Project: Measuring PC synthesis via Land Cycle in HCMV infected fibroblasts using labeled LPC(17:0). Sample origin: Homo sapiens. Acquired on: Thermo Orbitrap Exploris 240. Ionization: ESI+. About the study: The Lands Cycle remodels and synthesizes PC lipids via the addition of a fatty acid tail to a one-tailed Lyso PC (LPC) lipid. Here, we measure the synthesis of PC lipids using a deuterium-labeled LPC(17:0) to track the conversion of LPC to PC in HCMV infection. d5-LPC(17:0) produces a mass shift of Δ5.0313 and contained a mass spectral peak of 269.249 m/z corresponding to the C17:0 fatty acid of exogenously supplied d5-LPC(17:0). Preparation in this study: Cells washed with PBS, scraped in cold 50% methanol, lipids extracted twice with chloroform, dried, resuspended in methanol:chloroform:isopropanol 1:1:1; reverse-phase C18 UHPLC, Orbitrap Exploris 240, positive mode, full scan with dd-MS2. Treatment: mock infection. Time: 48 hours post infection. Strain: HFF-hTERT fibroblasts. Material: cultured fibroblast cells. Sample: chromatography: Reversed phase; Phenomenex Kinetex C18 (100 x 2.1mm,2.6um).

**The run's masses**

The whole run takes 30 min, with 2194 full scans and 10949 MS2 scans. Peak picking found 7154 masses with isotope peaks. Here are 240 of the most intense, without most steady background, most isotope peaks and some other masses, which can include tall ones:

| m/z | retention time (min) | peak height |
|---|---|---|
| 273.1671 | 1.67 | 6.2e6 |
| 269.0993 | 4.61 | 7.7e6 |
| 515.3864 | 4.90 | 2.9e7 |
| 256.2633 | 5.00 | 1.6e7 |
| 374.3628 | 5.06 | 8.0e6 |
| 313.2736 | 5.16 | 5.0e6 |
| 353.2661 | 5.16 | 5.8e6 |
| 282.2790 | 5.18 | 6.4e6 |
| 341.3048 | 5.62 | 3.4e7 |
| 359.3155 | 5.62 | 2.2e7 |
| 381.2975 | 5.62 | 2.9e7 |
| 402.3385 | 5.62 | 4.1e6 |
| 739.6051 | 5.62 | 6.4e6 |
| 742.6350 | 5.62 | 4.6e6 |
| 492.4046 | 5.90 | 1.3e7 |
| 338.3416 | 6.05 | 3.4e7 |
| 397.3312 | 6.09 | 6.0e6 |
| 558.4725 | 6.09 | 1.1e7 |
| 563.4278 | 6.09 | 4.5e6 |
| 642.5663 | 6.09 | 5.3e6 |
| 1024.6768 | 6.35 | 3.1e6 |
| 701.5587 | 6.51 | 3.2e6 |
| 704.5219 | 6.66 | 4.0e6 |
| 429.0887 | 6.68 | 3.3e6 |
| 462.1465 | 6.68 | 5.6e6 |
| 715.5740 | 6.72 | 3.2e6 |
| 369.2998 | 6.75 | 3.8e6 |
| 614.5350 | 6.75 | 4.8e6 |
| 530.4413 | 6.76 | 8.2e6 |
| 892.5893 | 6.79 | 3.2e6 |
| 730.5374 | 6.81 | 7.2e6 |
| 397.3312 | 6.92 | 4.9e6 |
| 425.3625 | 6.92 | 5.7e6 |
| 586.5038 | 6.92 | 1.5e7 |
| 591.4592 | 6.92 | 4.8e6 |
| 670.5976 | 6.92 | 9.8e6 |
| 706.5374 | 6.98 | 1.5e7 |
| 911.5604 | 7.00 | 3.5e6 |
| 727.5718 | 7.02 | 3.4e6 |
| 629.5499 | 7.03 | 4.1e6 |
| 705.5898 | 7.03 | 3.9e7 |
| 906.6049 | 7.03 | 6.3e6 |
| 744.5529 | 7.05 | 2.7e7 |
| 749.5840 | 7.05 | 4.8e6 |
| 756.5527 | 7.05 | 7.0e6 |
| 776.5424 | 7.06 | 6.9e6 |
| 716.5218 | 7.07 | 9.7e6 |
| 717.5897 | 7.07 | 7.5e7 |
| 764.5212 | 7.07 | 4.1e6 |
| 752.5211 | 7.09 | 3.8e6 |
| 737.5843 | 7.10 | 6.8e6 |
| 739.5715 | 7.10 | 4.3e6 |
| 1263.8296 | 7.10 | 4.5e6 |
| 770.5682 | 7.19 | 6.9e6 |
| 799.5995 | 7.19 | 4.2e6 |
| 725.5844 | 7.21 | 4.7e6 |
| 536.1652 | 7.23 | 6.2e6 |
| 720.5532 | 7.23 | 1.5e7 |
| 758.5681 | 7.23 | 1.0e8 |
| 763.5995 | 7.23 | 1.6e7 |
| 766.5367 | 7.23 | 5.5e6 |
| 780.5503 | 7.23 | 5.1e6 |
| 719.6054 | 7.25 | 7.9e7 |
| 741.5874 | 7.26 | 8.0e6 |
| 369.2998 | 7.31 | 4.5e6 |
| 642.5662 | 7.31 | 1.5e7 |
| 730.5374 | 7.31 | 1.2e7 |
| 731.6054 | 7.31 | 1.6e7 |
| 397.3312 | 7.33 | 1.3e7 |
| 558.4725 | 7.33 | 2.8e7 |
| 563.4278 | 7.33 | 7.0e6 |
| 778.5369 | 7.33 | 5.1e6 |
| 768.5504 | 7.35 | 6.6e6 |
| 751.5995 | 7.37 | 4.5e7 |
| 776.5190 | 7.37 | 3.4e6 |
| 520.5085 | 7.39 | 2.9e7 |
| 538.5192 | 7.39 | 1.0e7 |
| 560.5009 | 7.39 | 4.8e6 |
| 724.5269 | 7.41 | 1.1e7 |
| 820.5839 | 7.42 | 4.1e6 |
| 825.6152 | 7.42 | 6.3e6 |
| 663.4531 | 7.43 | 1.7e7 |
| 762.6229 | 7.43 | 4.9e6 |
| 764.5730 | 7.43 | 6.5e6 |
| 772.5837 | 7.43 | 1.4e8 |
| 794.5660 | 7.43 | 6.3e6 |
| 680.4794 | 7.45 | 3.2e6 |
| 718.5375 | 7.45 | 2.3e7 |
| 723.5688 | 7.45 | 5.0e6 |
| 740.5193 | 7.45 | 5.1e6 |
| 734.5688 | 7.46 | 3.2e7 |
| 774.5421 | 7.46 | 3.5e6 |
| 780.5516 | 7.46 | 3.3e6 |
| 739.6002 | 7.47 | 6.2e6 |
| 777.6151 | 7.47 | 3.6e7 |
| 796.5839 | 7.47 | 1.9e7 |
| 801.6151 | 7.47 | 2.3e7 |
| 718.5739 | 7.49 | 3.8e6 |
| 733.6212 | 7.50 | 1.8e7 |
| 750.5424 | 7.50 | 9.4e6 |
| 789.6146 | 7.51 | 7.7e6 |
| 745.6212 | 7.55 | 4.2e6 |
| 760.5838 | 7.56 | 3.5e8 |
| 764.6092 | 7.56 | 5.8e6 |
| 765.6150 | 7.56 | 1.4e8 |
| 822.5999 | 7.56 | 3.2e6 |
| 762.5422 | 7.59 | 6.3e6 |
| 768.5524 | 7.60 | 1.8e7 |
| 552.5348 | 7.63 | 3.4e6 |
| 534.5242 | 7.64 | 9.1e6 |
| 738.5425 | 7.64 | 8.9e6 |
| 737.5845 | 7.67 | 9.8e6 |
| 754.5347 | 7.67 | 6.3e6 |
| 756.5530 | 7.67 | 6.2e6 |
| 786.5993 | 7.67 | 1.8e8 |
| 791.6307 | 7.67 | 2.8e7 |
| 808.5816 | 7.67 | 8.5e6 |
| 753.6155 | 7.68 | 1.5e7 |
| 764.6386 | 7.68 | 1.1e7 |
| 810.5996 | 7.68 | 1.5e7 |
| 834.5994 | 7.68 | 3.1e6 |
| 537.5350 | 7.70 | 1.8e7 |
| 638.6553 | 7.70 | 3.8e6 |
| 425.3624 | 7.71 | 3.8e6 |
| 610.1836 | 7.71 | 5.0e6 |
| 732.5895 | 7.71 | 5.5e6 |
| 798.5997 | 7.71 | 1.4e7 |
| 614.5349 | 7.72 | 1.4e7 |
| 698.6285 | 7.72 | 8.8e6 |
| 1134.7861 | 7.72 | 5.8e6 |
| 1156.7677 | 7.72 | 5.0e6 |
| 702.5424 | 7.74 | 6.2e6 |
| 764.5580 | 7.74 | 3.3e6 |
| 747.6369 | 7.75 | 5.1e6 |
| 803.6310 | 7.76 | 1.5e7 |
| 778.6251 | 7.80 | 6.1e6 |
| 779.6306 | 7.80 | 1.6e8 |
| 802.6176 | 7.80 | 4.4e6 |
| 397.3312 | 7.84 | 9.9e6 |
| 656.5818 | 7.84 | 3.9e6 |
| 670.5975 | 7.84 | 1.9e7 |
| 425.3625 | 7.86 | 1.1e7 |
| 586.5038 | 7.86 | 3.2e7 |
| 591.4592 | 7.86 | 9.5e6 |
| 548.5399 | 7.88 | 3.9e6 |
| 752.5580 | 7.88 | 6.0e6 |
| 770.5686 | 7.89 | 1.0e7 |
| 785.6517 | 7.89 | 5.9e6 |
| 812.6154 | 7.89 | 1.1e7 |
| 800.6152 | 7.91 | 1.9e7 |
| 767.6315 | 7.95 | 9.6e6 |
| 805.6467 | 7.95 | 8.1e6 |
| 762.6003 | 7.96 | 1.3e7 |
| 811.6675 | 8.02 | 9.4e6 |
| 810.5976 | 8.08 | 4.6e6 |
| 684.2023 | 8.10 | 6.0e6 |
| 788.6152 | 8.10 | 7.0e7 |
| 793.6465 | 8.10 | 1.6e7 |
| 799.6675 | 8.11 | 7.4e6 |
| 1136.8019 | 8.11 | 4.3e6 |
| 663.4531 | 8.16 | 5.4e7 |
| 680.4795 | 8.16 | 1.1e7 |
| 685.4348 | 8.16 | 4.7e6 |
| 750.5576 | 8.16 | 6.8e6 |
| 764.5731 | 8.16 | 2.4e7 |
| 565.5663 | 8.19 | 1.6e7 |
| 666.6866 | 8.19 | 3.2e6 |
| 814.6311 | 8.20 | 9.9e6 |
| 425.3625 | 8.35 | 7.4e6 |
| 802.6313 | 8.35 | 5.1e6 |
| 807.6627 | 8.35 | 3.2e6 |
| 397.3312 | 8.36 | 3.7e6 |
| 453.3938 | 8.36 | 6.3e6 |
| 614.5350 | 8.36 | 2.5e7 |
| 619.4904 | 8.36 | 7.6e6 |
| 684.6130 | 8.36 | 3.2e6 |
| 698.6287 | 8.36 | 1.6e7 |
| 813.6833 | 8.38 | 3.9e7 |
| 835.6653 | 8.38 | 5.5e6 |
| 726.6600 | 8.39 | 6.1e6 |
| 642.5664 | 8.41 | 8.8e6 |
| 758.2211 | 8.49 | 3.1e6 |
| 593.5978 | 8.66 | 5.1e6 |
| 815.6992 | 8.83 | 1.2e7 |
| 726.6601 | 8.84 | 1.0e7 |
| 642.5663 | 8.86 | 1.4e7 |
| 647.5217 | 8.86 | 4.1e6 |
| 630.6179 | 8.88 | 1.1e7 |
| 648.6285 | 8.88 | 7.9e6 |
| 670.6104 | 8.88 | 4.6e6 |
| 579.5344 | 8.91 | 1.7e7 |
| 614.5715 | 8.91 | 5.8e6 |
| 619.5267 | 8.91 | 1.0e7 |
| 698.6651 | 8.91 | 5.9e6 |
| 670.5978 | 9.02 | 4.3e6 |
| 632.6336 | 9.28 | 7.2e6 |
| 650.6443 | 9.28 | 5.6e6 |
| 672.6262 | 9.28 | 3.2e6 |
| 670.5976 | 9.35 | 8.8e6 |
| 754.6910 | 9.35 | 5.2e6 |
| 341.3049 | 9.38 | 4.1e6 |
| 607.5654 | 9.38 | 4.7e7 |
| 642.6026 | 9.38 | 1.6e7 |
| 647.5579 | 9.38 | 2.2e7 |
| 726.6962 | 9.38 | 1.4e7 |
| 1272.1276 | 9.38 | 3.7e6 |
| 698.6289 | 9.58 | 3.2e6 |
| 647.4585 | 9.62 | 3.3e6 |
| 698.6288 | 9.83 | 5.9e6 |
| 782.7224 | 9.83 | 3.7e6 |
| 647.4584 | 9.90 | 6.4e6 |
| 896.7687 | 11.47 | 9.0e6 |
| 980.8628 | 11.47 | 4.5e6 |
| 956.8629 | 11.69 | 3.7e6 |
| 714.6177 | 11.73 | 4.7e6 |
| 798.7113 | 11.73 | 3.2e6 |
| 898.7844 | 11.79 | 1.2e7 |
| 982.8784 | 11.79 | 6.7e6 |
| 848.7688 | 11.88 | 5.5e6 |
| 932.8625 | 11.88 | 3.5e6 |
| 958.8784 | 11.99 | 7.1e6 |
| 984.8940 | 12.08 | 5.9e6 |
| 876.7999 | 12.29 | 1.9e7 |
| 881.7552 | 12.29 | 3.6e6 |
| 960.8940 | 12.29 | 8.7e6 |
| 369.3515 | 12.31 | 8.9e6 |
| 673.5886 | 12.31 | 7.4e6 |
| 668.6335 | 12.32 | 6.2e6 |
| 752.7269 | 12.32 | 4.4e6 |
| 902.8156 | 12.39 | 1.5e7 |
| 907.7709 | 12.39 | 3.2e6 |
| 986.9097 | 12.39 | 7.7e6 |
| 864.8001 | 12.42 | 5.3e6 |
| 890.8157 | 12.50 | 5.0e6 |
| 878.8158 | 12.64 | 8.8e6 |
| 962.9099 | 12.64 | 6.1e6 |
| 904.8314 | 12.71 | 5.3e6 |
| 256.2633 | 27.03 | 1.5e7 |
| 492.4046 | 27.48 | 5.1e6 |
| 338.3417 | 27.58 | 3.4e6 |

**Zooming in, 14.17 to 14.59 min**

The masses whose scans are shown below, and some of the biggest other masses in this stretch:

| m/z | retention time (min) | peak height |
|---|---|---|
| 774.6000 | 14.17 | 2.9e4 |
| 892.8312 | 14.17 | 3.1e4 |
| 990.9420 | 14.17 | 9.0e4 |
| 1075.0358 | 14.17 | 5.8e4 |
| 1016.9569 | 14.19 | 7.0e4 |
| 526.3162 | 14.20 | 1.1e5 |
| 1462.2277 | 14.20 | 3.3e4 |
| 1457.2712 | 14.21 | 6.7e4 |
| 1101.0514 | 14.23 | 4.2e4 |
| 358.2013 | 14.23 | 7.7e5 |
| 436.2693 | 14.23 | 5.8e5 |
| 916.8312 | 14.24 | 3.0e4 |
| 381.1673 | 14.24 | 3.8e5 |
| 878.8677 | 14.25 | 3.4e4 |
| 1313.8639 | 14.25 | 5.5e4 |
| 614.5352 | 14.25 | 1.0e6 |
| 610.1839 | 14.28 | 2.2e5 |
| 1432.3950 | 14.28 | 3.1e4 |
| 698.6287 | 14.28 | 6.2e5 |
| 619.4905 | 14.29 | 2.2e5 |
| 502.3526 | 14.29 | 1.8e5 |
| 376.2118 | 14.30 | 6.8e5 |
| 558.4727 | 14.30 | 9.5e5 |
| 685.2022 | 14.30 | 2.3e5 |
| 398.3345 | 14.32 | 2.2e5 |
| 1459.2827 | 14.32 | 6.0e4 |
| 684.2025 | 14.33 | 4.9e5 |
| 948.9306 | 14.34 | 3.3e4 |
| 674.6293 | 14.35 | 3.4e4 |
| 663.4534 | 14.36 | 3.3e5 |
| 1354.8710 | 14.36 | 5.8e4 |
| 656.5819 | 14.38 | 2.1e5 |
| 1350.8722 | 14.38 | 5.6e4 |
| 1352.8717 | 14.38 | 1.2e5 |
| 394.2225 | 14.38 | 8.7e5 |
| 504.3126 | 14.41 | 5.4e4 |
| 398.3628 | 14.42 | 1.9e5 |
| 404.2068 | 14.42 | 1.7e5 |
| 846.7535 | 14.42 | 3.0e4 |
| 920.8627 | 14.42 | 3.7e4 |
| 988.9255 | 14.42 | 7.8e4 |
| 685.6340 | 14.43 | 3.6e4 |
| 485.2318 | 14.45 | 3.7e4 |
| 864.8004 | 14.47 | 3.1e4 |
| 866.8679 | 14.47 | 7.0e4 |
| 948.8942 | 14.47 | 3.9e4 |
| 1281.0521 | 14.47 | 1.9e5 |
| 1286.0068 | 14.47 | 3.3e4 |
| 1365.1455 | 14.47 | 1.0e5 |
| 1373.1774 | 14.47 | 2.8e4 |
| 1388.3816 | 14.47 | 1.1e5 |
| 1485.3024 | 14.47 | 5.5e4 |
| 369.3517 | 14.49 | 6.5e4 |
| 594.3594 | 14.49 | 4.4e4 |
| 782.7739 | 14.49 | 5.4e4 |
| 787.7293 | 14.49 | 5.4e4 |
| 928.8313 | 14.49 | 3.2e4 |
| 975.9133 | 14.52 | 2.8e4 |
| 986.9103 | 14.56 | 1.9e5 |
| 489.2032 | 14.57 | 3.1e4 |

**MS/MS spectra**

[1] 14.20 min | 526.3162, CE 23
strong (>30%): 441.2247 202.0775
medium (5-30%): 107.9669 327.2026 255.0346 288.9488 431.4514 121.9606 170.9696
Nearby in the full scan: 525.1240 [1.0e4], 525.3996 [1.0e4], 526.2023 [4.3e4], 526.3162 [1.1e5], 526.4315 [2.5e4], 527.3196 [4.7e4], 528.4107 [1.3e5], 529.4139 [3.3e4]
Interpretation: No confident match or formula.

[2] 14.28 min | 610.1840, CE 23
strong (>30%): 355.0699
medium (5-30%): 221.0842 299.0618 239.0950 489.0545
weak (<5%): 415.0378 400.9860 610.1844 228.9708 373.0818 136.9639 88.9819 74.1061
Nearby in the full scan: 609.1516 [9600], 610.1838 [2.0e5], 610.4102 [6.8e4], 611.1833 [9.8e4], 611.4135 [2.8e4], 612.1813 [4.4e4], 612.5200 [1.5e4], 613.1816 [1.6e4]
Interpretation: Likely siloxane background ion. Estimated probability 0.95.

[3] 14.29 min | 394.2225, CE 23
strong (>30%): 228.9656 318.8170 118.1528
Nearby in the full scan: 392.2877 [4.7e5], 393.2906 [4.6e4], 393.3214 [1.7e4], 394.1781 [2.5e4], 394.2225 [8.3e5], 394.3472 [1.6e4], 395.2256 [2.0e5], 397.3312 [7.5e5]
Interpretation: Ion formula probably C21H32NO6+. This scan alone may not settle the call.

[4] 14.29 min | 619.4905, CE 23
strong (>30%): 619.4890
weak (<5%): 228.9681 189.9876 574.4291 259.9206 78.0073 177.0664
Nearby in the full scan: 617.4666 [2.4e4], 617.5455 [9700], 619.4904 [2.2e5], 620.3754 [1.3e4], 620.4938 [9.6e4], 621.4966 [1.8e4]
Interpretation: Ion formula probably C36H68NaO6+. This ion alone may not settle the call.

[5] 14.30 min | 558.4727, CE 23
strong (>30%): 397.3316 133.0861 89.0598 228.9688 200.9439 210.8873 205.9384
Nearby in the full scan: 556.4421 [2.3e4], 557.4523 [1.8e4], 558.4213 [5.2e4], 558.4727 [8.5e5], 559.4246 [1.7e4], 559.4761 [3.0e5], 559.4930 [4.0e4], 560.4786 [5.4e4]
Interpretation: Ion C32H64NO6+, likely [M+NH4]+ of C32H60O6; structure open. Estimated probability 0.93.
Annotated peaks:
  397.3316 = C24H45O4+ (loss of C8H19NO2)
Chance of each structure for C32H60O6 [M+NH4]+:
  2,2-bis(octanoyloxymethyl)butyl decanoate, CCCCCCCCCC(=O)OCC(CC)(COC(=O)CCCCCCC)COC(=O)CCCCCCC 9%
  none of these 91%

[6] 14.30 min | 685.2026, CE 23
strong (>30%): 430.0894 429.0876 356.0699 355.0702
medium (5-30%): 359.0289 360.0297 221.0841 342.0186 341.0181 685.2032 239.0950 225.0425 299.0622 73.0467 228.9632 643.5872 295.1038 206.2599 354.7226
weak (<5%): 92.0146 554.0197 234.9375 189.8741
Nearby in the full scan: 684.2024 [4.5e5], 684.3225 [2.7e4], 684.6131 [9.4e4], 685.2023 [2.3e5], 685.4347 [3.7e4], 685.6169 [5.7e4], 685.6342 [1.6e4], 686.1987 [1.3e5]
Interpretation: Likely siloxane background ion. Estimated probability 0.95.

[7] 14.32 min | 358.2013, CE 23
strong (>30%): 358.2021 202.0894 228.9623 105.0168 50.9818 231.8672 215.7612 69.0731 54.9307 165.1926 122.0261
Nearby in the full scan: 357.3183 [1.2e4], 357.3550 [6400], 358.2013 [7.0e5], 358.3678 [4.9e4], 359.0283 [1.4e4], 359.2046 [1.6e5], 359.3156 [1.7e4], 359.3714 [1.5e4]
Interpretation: Ion formula probably C21H28NO4+. This scan alone may not settle the call.

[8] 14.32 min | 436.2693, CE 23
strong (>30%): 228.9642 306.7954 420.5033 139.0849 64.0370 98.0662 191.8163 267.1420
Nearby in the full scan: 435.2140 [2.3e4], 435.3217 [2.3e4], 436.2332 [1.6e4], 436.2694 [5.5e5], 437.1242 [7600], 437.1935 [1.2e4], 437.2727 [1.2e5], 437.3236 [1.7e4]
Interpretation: Ion formula probably C24H38NO6+. This scan alone may not settle the call. Some main peaks are unassigned, so the spectrum may be mixed.

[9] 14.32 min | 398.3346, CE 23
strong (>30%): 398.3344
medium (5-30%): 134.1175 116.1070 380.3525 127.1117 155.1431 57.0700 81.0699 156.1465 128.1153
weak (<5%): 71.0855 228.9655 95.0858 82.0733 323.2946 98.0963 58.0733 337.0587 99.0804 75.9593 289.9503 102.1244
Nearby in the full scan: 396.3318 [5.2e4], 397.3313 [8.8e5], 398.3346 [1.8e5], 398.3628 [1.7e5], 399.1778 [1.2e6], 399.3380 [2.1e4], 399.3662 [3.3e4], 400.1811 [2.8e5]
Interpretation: Composition C24H45O4+; not identified further. The selected precursor is its M+1 isotope peak.

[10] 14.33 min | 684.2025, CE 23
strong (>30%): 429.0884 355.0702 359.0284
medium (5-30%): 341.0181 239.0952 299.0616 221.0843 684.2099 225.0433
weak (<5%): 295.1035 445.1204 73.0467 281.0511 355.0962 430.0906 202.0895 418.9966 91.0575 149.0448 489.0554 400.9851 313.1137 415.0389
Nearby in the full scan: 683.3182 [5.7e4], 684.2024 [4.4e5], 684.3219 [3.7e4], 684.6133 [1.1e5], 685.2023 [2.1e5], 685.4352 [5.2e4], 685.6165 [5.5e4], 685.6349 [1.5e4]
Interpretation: Likely siloxane background ion. Estimated probability 0.95.

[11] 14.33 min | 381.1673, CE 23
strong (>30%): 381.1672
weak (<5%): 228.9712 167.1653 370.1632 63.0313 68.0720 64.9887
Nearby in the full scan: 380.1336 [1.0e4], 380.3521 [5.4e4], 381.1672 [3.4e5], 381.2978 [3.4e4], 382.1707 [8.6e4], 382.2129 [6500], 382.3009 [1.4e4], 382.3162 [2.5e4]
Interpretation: Ion formula probably C21H26NaO5+. This ion alone may not settle the call.

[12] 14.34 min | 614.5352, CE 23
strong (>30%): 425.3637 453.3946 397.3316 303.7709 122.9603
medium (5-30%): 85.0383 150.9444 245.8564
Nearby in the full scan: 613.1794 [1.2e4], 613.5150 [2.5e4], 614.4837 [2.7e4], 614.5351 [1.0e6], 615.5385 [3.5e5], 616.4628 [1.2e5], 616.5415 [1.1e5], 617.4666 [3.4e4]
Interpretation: Ion formula probably C36H72NO6+.
Annotated peaks:
  397.3316 = C24H45O4+
  425.3637 = C26H49O4+ (loss of C10H23NO2)
  453.3946 = C28H53O4+ (loss of C8H19NO2)

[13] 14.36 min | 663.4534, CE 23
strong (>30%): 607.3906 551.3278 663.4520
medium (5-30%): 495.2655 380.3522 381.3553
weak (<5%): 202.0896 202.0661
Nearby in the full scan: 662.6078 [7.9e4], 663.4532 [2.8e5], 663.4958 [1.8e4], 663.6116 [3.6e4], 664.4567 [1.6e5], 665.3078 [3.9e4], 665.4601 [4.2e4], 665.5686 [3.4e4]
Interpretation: Likely Tris(2,4-di-tert-butylphenyl)phosphate, CC(C)(C)c1ccc(OP(=O)(Oc2ccc(C(C)(C)C)cc2C(C)(C)C)Oc2ccc(C(C)(C)C)cc2C(C)(C)C)c(C(C)(C)C)c1 (C42H63O4P, [M+H]+). Estimated probability 0.78. Class: Organic phosphoric acids and derivatives.
Annotated peaks:
  495.2655 = C30H40O4P+ (loss of C12H24)
  551.3278 = C34H48O4P+ (loss of C8H16)
  607.3906 = C38H56O4P+ (loss of C4H8)
  663.4520 = C42H64O4P+ (precursor)
Chance of each structure for C42H63O4P [M+H]+:
  Tris(2,4-di-tert-butylphenyl)phosphate, CC(C)(C)c1ccc(OP(=O)(Oc2ccc(C(C)(C)C)cc2C(C)(C)C)Oc2ccc(C(C)(C)C)cc2C(C)(C)C)c(C(C)(C)C)c1 78%
  none of these 22%

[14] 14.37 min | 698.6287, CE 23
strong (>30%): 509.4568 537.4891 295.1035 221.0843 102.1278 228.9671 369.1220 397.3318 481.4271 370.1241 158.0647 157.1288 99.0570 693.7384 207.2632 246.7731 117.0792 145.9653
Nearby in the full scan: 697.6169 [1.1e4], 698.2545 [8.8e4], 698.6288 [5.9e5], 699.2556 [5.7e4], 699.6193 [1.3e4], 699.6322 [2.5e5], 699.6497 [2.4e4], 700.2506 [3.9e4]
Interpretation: Composition C42H84NO6+; not identified further.

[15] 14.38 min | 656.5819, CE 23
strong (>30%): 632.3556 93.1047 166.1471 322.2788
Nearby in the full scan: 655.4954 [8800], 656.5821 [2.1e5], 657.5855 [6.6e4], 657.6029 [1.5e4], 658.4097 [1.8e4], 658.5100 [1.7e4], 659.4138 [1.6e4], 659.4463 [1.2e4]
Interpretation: Ion formula probably C39H78NO6+. This scan alone may not settle the call. Some main peaks are unassigned, so the spectrum may be mixed.

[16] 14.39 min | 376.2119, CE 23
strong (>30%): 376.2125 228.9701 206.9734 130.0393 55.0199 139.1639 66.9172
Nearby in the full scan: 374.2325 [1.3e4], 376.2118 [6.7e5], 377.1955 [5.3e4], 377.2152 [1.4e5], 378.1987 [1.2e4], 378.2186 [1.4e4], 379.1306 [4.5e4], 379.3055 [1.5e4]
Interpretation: Ion formula probably C21H30NO5+. This scan alone may not settle the call. Some main peaks are unassigned, so the spectrum may be mixed.

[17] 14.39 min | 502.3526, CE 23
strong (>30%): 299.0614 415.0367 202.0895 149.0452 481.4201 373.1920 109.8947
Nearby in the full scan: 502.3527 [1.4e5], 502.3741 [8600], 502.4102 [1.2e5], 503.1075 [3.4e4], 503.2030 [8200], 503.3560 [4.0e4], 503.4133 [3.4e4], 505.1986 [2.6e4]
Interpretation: Likely siloxane background ion. Estimated probability 0.95.

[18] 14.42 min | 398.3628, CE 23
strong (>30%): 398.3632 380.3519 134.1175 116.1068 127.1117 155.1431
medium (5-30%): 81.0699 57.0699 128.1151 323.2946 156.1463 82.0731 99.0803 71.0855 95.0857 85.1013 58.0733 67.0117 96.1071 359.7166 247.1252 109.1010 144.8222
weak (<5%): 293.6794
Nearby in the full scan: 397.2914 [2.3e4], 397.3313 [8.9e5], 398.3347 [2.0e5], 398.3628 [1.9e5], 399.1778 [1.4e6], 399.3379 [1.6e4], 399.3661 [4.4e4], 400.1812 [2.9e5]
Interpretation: Ion C24H48NO3+, likely [M+H]+ of C24H47NO3; structure open. This scan alone may not settle the call. Estimated probability 0.71. The spectrum may be mixed.
Annotated peaks:
  57.0699 = C4H9+
  71.0855 = C5H11+
  81.0699 = C6H9+
  85.1013 = C6H13+
  95.0857 = C7H11+
  99.0803 = C6H11O+
  109.1010 = C8H13+
  116.1068 = C6H14NO+
  127.1117 = C8H15O+
  134.1175 = C6H16NO2+
  155.1431 = C10H19O+
  323.2946 = C21H39O2+ (loss of C3H9NO)
  380.3519 = C24H46NO2+ (loss of H2O)
  398.3632 = C24H48NO3+ (precursor)

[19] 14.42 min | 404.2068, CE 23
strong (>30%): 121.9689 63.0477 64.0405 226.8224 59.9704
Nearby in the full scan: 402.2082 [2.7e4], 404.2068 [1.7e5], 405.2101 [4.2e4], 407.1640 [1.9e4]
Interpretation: Ion formula probably C22H30NO6+. This scan alone may not settle the call. Some main peaks are unassigned, so the spectrum may be mixed.

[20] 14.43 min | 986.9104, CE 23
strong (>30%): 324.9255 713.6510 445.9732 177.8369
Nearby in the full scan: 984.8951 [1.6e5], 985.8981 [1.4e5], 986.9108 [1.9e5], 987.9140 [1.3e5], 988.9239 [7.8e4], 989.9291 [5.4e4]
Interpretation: Ion formula probably C63H120NO6+. Some main peaks are unassigned, so the spectrum may be mixed.

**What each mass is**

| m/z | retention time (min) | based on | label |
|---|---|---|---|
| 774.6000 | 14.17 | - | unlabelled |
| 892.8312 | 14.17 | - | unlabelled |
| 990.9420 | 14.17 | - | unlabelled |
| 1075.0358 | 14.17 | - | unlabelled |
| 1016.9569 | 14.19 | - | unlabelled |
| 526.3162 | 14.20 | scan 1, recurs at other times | unlabelled (perhaps background, or a peak's tail) |
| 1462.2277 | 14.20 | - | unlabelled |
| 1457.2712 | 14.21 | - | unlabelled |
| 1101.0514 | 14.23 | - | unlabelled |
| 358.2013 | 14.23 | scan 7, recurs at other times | tentatively C21H28NO4+ (perhaps background, or a peak's tail) |
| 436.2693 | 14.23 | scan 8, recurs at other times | tentatively C24H38NO6+ (the spectrum may be mixed) (perhaps background, or a peak's tail) |
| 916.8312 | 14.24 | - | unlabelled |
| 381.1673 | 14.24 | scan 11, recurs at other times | tentatively C21H26NaO5+ (perhaps background, or a peak's tail) |
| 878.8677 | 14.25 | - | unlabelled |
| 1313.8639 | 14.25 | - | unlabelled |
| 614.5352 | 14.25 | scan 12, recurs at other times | tentatively C36H72NO6+ (perhaps background, or a peak's tail) |
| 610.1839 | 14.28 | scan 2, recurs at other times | probably a siloxane background ion (perhaps background, or a peak's tail) |
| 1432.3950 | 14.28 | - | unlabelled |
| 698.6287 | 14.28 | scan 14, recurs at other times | probably C42H84NO6+ (perhaps background, or a peak's tail) |
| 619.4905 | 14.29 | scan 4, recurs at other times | tentatively C36H68NaO6+ (perhaps background, or a peak's tail) |
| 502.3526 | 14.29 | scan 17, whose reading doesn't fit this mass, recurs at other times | unlabelled (perhaps background, or a peak's tail) |
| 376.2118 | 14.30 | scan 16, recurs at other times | tentatively C21H30NO5+ (the spectrum may be mixed) (perhaps background, or a peak's tail) |
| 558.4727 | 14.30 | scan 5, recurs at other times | probably C32H60O6 [M+NH4]+ (perhaps background, or a peak's tail) |
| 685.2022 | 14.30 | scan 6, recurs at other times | probably a siloxane background ion (perhaps background, or a peak's tail) |
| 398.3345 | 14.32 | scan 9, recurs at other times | perhaps an isotope peak of C24H45O4+ (perhaps background, or a peak's tail) |
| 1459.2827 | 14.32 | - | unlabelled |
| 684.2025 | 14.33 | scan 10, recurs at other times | probably a siloxane background ion (perhaps background, or a peak's tail) |
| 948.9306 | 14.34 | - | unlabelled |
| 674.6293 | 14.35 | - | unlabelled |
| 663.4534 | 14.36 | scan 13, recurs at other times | likely Tris(2,4-di-tert-butylphenyl)phosphate, C42H63O4P [M+H]+, usually a lab contaminant (perhaps background, or a peak's tail) |
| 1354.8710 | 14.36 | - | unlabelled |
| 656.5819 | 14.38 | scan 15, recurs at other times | tentatively C39H78NO6+ (the spectrum may be mixed) (perhaps background, or a peak's tail) |
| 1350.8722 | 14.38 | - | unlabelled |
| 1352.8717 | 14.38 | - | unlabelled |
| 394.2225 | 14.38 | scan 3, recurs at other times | tentatively C21H32NO6+ (perhaps background, or a peak's tail) |
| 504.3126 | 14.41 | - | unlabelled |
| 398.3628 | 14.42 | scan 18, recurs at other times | probably C24H47NO3 [M+H]+ (the spectrum may be mixed) (perhaps background, or a peak's tail) |
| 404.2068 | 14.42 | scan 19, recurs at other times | tentatively C22H30NO6+ (the spectrum may be mixed) (perhaps background, or a peak's tail) |
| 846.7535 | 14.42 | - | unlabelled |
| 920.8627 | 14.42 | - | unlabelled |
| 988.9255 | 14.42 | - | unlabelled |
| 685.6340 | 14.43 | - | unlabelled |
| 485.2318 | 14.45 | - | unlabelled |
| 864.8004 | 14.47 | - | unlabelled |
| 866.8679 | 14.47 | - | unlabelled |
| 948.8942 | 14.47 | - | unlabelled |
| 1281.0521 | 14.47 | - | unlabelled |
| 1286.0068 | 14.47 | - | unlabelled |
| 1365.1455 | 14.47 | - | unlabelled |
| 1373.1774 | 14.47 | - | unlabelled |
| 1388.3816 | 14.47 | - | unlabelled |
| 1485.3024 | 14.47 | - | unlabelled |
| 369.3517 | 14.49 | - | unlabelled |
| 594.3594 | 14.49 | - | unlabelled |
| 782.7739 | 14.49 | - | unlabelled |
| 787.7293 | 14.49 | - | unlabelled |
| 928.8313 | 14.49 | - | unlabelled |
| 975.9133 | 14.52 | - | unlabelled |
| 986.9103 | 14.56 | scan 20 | tentatively C63H120NO6+ (the spectrum may be mixed) |
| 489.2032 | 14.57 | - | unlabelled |